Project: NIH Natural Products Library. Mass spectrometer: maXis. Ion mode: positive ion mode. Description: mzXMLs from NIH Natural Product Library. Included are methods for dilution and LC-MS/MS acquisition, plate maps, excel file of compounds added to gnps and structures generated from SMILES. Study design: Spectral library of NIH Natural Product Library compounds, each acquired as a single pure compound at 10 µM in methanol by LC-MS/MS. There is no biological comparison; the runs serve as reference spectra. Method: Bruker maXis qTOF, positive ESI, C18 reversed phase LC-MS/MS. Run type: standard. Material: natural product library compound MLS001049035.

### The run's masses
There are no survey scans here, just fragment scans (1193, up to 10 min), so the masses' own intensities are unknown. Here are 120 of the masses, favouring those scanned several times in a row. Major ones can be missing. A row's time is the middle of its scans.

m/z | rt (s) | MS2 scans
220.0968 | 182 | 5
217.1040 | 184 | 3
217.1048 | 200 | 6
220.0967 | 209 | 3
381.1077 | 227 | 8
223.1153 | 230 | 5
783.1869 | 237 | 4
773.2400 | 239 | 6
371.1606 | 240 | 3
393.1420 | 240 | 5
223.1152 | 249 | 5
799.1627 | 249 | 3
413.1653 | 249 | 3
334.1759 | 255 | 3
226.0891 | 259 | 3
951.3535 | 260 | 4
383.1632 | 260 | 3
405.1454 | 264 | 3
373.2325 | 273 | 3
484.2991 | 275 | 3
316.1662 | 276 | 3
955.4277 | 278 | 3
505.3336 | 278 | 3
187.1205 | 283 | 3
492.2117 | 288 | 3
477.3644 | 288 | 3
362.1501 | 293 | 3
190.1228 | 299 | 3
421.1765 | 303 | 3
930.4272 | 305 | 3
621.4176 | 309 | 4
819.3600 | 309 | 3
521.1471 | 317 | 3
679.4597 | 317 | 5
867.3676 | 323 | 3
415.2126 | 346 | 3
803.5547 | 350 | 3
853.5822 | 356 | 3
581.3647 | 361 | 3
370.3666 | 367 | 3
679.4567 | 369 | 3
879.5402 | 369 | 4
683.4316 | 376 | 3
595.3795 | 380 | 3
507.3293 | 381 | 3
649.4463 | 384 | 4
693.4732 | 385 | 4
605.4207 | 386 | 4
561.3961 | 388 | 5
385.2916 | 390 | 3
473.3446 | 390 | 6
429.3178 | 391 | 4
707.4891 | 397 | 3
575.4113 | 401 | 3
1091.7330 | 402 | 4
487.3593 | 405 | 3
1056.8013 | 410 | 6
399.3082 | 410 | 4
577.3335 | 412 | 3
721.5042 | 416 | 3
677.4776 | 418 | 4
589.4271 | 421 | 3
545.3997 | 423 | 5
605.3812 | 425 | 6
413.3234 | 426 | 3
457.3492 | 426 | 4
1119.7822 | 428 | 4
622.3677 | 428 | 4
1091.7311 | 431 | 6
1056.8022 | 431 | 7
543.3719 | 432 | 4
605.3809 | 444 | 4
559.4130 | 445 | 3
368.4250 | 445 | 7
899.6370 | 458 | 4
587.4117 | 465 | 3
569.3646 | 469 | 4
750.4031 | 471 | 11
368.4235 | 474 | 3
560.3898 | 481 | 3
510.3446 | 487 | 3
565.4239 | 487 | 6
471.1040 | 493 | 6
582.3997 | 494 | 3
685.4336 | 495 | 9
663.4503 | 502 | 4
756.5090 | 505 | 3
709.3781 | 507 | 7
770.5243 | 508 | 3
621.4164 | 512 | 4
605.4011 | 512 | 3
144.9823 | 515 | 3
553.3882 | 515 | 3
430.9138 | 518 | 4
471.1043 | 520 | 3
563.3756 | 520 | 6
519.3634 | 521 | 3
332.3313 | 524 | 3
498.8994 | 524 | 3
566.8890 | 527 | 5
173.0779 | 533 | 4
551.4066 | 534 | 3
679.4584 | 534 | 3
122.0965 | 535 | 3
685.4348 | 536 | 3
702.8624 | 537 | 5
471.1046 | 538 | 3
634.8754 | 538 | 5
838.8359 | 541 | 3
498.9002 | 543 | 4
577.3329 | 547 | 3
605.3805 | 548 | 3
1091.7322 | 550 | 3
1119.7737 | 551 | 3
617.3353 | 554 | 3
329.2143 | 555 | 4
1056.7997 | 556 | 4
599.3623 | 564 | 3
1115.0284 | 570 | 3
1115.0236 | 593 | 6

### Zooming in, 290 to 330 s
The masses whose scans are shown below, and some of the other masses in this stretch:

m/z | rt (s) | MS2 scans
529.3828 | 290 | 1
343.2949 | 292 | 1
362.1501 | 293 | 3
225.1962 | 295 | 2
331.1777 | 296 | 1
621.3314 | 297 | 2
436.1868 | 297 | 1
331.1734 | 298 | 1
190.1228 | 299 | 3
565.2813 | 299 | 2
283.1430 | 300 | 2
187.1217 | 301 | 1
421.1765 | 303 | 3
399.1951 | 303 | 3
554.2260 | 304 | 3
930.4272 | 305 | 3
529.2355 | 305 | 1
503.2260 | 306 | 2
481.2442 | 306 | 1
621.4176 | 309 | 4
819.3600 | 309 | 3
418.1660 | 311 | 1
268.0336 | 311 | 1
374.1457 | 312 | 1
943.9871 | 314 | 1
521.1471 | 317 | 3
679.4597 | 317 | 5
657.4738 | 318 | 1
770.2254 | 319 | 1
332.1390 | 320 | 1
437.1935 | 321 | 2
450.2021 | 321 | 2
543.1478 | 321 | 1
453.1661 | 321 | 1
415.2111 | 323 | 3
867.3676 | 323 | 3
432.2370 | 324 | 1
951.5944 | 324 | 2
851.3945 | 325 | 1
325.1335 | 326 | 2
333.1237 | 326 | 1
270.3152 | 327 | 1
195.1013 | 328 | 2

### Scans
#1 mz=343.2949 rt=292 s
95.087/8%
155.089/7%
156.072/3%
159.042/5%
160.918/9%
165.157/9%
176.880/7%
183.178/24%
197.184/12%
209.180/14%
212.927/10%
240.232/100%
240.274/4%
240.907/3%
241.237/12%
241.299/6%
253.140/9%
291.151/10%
The ion is C19H39N2O3+. Estimated probability 0.96.
Annotated peaks:
240.232 C15H30NO+
95.087 C7H11+

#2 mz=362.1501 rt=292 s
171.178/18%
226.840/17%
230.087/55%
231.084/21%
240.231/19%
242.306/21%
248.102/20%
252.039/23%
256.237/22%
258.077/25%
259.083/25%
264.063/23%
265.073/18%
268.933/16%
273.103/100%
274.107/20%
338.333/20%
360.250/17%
Tentative composition C21H20N3O3+. Estimated probability 0.57.
Annotated peaks:
273.103 C18H13N2O+ (C3H7NO2 lost)
248.102 C12H14N3O3+
231.084 C17H11O+
Ranked candidates for C21H19N3O3 [M+H]+:
COc1cccc(-c2nc(C(=O)NCCO)cc3c2[nH]c2ccccc23)c1, p=0.37
COc1ccc(-c2nc(C(=O)NCCO)cc3c2[nH]c2ccccc23)cc1, p=0.10
none of these, p=0.53

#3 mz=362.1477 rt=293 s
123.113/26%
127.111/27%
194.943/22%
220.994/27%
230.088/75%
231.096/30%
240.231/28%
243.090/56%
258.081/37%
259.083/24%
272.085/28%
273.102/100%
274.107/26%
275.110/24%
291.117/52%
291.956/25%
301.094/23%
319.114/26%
Tentative composition C21H20N3O3+. Some main peaks are unassigned, so the spectrum may be mixed.

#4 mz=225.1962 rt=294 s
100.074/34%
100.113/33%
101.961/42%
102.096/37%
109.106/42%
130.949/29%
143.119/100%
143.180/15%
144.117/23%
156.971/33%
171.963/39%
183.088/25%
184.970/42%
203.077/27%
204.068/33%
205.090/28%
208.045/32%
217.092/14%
Low-mass fragments fit 143.180 C10H23+, 100.113 C6H14N+. No formula scored well. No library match.

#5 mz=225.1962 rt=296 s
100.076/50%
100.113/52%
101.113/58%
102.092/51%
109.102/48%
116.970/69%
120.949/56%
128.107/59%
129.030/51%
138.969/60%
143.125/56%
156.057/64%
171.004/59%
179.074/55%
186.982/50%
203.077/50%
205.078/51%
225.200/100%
Low-mass fragments fit 109.102 C8H13+, 100.113 C6H14N+. No formula scored well. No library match.

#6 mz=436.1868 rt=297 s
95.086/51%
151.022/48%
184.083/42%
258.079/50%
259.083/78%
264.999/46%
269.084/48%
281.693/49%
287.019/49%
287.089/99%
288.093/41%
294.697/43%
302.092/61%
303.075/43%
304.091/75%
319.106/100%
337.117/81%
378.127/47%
Ranked ion formulas (unconfirmed): C24H26N3O5+ 0.39. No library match.

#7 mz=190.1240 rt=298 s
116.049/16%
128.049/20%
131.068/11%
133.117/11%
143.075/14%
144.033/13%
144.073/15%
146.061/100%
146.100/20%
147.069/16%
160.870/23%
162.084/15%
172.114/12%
Tentative composition C12H16NO+. Estimated probability 0.57.
Annotated peaks:
172.114 C12H14N+ (H2O lost)
146.061 C9H8NO+ (C3H8 lost)
128.049 C9H6N+
116.049 C8H6N+ (C4H10O lost)

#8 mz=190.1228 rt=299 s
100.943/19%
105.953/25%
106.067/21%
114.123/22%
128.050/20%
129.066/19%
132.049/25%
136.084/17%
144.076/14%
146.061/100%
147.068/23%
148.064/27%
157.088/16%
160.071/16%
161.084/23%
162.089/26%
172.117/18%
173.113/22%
Ion C12H16NO+, likely [M+H]+ of C12H15NO; structure open. Some main peaks are unassigned, so the spectrum may be mixed.

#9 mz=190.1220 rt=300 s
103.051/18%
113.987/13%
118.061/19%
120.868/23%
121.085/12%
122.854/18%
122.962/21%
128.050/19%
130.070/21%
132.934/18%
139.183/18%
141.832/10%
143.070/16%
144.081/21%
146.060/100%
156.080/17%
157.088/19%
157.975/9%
Ion C12H16NO+, likely [M+H]+ of C12H15NO; structure open. Some main peaks are unassigned, so the spectrum may be mixed.

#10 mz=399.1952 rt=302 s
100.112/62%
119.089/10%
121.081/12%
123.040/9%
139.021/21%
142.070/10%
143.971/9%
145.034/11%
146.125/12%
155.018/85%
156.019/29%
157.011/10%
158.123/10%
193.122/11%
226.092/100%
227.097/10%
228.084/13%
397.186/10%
Low-mass fragments fit 100.112 C6H14N+. Ranked ion formulas (unconfirmed): C19H31N2O5S+ 0.08. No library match.

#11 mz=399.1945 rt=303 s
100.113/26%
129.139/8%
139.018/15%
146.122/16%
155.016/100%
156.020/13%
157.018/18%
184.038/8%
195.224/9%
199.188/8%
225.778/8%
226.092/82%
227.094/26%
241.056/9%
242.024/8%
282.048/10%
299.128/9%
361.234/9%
Low-mass fragments fit 129.139 C7H17N2+, 100.113 C6H14N+. No formula scored well. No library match.

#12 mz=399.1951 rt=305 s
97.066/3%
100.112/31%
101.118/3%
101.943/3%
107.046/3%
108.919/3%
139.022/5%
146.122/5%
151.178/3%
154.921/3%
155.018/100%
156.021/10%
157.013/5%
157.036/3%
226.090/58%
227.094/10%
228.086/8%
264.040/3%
Low-mass fragments fit 100.112 C6H14N+. Ranked ion formulas (unconfirmed): C19H31N2O5S+ 0.10. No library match.

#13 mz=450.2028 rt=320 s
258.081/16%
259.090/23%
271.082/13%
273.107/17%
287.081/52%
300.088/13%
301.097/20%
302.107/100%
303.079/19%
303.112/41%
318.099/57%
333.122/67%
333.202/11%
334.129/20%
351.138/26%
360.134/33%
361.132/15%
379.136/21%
Ion C25H28N3O5+, likely [M+H]+ of C25H27N3O5; structure open. Estimated probability 0.99.
Annotated peaks:
361.132 C25H17N2O+
360.134 C21H18N3O3+ (C4H10O2 lost)
333.122 C20H17N2O3+
301.097 C19H13N2O2+
300.088 C16H14NO5+
287.081 C18H11N2O2+
259.090 C17H11N2O+
Ranked candidates for C25H27N3O5 [M+H]+:
COc1cc(-c2nc(C(=O)NC(C)(C)CO)cc3c2[nH]c2ccccc23)cc(OC)c1OC (in silico), p=0.05
COCCCNC(=O)c1cc2c([nH]c3ccccc32)c(-c2cc(OC)c(OC)c(OC)c2)n1 (in silico), p=0.05
COc1cc(-c2nc(C(=O)NCCCCO)cc3c2[nH]c2ccccc23)cc(OC)c1OC (in silico), p=0.04
none of these, p=0.86

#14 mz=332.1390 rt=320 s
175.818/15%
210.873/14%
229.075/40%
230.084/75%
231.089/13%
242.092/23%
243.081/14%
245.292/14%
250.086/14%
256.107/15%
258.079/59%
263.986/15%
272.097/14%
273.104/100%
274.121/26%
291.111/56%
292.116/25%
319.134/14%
The ion is C20H18N3O2+. Estimated probability 0.97.
Annotated peaks:
291.111 C18H15N2O2+ (C2H3N lost)
274.121 C19H16NO+ (CH2N2O lost)
273.104 C18H13N2O+ (C2H5NO lost)
256.107 C14H14N3O2+ (C6H4 lost)
250.086 C16H12NO2+ (C4H6N2 lost)
243.081 C18H11O+ (C2H7N3O lost)
242.092 C13H12N3O2+ (C7H6 lost)
229.075 C16H9N2+

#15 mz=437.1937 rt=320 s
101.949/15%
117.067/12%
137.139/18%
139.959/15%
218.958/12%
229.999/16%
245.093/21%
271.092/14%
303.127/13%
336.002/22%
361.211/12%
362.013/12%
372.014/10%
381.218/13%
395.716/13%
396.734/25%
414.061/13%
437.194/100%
Tentative composition C24H30NaO6+. This scan alone may not settle the call.

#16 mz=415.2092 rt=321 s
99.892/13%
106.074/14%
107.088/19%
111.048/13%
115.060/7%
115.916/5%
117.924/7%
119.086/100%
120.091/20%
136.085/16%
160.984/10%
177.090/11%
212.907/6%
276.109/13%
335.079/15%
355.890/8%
[M+Na]+ of C22H32O6; a weak lead is CC(=O)OCC(=CC(=O)O)CCC1C(C=O)=CC(O)C2C(C)(C)CCCC12C or something close to it. This scan alone may not settle the call. Estimated probability 0.54.
Annotated peaks:
119.086 C9H11+
Ranked candidates for C22H32O6 [M+Na]+:
CC(=O)OCC(=CC(=O)O)CCC1C(C=O)=CC(O)C2C(C)(C)CCCC12C, p=0.36
none of these, p=0.64

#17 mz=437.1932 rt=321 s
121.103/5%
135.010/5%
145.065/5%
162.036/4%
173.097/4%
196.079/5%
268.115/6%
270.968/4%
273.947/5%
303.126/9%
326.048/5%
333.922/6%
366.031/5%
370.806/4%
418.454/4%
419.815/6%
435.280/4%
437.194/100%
Elutes with scan 16, and the two masses fit one molecule, C22H32O6, as [M+Na]+ there and [M+2Na-H]+ here. Going by this scan only: Tentative composition C24H30NaO6+. This scan alone may not settle the call.

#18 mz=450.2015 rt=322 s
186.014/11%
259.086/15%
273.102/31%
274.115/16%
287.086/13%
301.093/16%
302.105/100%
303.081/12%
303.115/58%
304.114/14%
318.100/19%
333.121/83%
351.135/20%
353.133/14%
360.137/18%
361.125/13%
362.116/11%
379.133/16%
Ion C25H28N3O5+, likely [M+H]+ of C25H27N3O5; structure open. Estimated probability 0.99.
Annotated peaks:
362.116 C20H16N3O4+ (C5H12O lost)
360.137 C21H18N3O3+ (C4H10O2 lost)
353.133 C23H17N2O2+
351.135 C20H19N2O4+ (C5H9NO lost)
333.121 C20H17N2O3+
304.114 C23H14N+
302.105 C16H16NO5+
273.102 C18H13N2O+
259.086 C17H11N2O+
186.014 C5H4N3O5+
Ranked candidates for C25H27N3O5 [M+H]+:
COc1cc(-c2nc(C(=O)NC(C)(C)CO)cc3c2[nH]c2ccccc23)cc(OC)c1OC (in silico), p=0.19
COCCCNC(=O)c1cc2c([nH]c3ccccc32)c(-c2cc(OC)c(OC)c(OC)c2)n1 (in silico), p=0.05
none of these, p=0.76

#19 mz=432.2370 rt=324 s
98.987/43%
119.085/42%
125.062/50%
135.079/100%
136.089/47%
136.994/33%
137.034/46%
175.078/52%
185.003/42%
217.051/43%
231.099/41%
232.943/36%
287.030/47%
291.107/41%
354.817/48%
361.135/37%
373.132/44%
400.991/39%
Tentative composition C24H34NO6+. Another ion of the same compound would help confirm this. Estimated probability 0.79.
Annotated peaks:
231.099 C14H15O3+
217.051 C12H9O4+
175.078 C11H11O2+
135.079 C9H11O+
125.062 C7H9O2+
119.085 C9H11+

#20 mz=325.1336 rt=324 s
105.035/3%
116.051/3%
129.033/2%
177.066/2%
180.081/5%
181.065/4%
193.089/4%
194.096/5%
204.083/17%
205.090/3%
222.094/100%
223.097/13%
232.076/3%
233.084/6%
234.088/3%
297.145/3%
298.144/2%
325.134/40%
Ion C22H17N2O+, likely [M+H]+ of C22H16N2O; structure open. Estimated probability 0.82.
Annotated peaks:
325.134 C22H17N2O+ precursor
222.094 C15H12NO+
204.083 C15H10N+
194.096 C14H12N+
180.081 C13H10N+
Ranked candidates for C22H16N2O [M+H]+:
O=C1C(=Nc2ccccc2)C=C(Nc2ccccc2)c2ccccc21, p=0.15
none of these, p=0.85

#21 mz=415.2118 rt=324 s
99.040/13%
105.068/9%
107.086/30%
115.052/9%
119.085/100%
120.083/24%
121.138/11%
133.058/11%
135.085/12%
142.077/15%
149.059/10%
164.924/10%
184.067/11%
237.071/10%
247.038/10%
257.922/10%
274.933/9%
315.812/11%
The ion is C24H31O6+. Estimated probability 0.90.
Annotated peaks:
149.059 C9H9O2+
119.085 C9H11+
107.086 C8H11+

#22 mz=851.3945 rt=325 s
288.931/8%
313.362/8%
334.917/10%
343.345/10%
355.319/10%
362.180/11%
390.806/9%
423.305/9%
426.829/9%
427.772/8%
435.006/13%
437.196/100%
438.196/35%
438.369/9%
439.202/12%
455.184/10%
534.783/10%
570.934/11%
Tentative composition C48H60NaO12+. This scan alone may not settle the call. Estimated probability 0.77.
Annotated peaks:
355.319 C22H43O3+

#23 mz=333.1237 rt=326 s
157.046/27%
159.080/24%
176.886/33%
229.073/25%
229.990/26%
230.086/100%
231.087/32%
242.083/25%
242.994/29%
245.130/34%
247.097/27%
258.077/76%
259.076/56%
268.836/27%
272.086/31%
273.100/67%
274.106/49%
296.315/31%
Tentative composition C20H17N2O3+. This scan alone may not settle the call.

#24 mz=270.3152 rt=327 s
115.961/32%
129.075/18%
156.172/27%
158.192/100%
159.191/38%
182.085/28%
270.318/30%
Tentative composition C18H40N+. This scan alone may not settle the call. Some main peaks are unassigned, so the spectrum may be mixed.

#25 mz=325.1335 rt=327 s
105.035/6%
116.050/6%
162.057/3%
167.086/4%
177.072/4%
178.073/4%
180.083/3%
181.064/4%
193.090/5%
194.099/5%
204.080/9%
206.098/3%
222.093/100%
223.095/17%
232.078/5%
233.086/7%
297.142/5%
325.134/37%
Ion C22H17N2O+, likely [M+H]+ of C22H16N2O; structure open. Estimated probability 0.81.
Annotated peaks:
325.134 C22H17N2O+ precursor
297.142 C21H17N2+ (CO lost)
232.078 C16H10NO+ (C6H7N lost)
222.093 C15H12NO+
204.080 C15H10N+
181.064 C13H9O+
177.072 C14H9+
167.086 C13H11+
116.050 C8H6N+
105.035 C7H5O+
Ranked candidates for C22H16N2O [M+H]+:
O=C1C(=Nc2ccccc2)C=C(Nc2ccccc2)c2ccccc21, p=0.15
none of these, p=0.85

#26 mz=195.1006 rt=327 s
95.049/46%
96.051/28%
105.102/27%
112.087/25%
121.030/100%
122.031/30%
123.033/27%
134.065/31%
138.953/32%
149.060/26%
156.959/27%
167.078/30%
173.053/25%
Ion C11H15O3+, likely [M+H]+ of C11H14O3; structure open. Some main peaks are unassigned, so the spectrum may be mixed.

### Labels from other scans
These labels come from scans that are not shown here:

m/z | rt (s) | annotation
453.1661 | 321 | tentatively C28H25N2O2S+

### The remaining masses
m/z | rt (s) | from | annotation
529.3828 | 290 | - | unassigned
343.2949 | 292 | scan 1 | C19H39N2O3+
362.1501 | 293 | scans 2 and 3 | tentatively C21H20N3O3+
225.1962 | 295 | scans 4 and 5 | unassigned
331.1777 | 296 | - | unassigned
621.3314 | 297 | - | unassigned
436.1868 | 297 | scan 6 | unassigned
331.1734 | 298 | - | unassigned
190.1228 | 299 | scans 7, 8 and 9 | probably C12H15NO [M+H]+ (the spectrum may be mixed)
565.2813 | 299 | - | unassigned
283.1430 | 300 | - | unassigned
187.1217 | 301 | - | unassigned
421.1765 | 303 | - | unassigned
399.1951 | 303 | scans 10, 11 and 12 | unassigned
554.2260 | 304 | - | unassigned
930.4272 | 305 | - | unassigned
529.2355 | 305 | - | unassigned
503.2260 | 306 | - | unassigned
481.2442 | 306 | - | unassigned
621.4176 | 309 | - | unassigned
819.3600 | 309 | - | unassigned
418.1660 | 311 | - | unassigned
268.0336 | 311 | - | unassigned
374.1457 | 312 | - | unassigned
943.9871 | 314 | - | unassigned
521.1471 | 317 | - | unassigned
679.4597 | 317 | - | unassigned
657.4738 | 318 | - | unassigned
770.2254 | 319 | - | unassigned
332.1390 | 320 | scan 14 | C20H18N3O2+
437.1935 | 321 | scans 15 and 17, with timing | tentatively C24H30NaO6+, though it may just be [M+2Na-H]+ of the molecule that gives 415.2111 (C22H32O6)
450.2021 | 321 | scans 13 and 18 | probably C25H27N3O5 [M+H]+
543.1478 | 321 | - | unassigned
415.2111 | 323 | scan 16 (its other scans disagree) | tentatively CC(=O)OCC(=CC(=O)O)CCC1C(C=O)=CC(O)C2C(C)(C)CCCC12C or an isomer, C22H32O6 [M+Na]+
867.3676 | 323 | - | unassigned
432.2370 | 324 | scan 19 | tentatively C24H34NO6+
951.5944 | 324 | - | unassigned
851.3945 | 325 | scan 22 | tentatively C48H60NaO12+
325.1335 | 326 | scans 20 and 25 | probably C22H16N2O [M+H]+
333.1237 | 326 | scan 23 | tentatively C20H17N2O3+
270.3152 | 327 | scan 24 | tentatively C18H40N+ (the spectrum may be mixed)
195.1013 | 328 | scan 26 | probably C11H14O3 [M+H]+ (the spectrum may be mixed)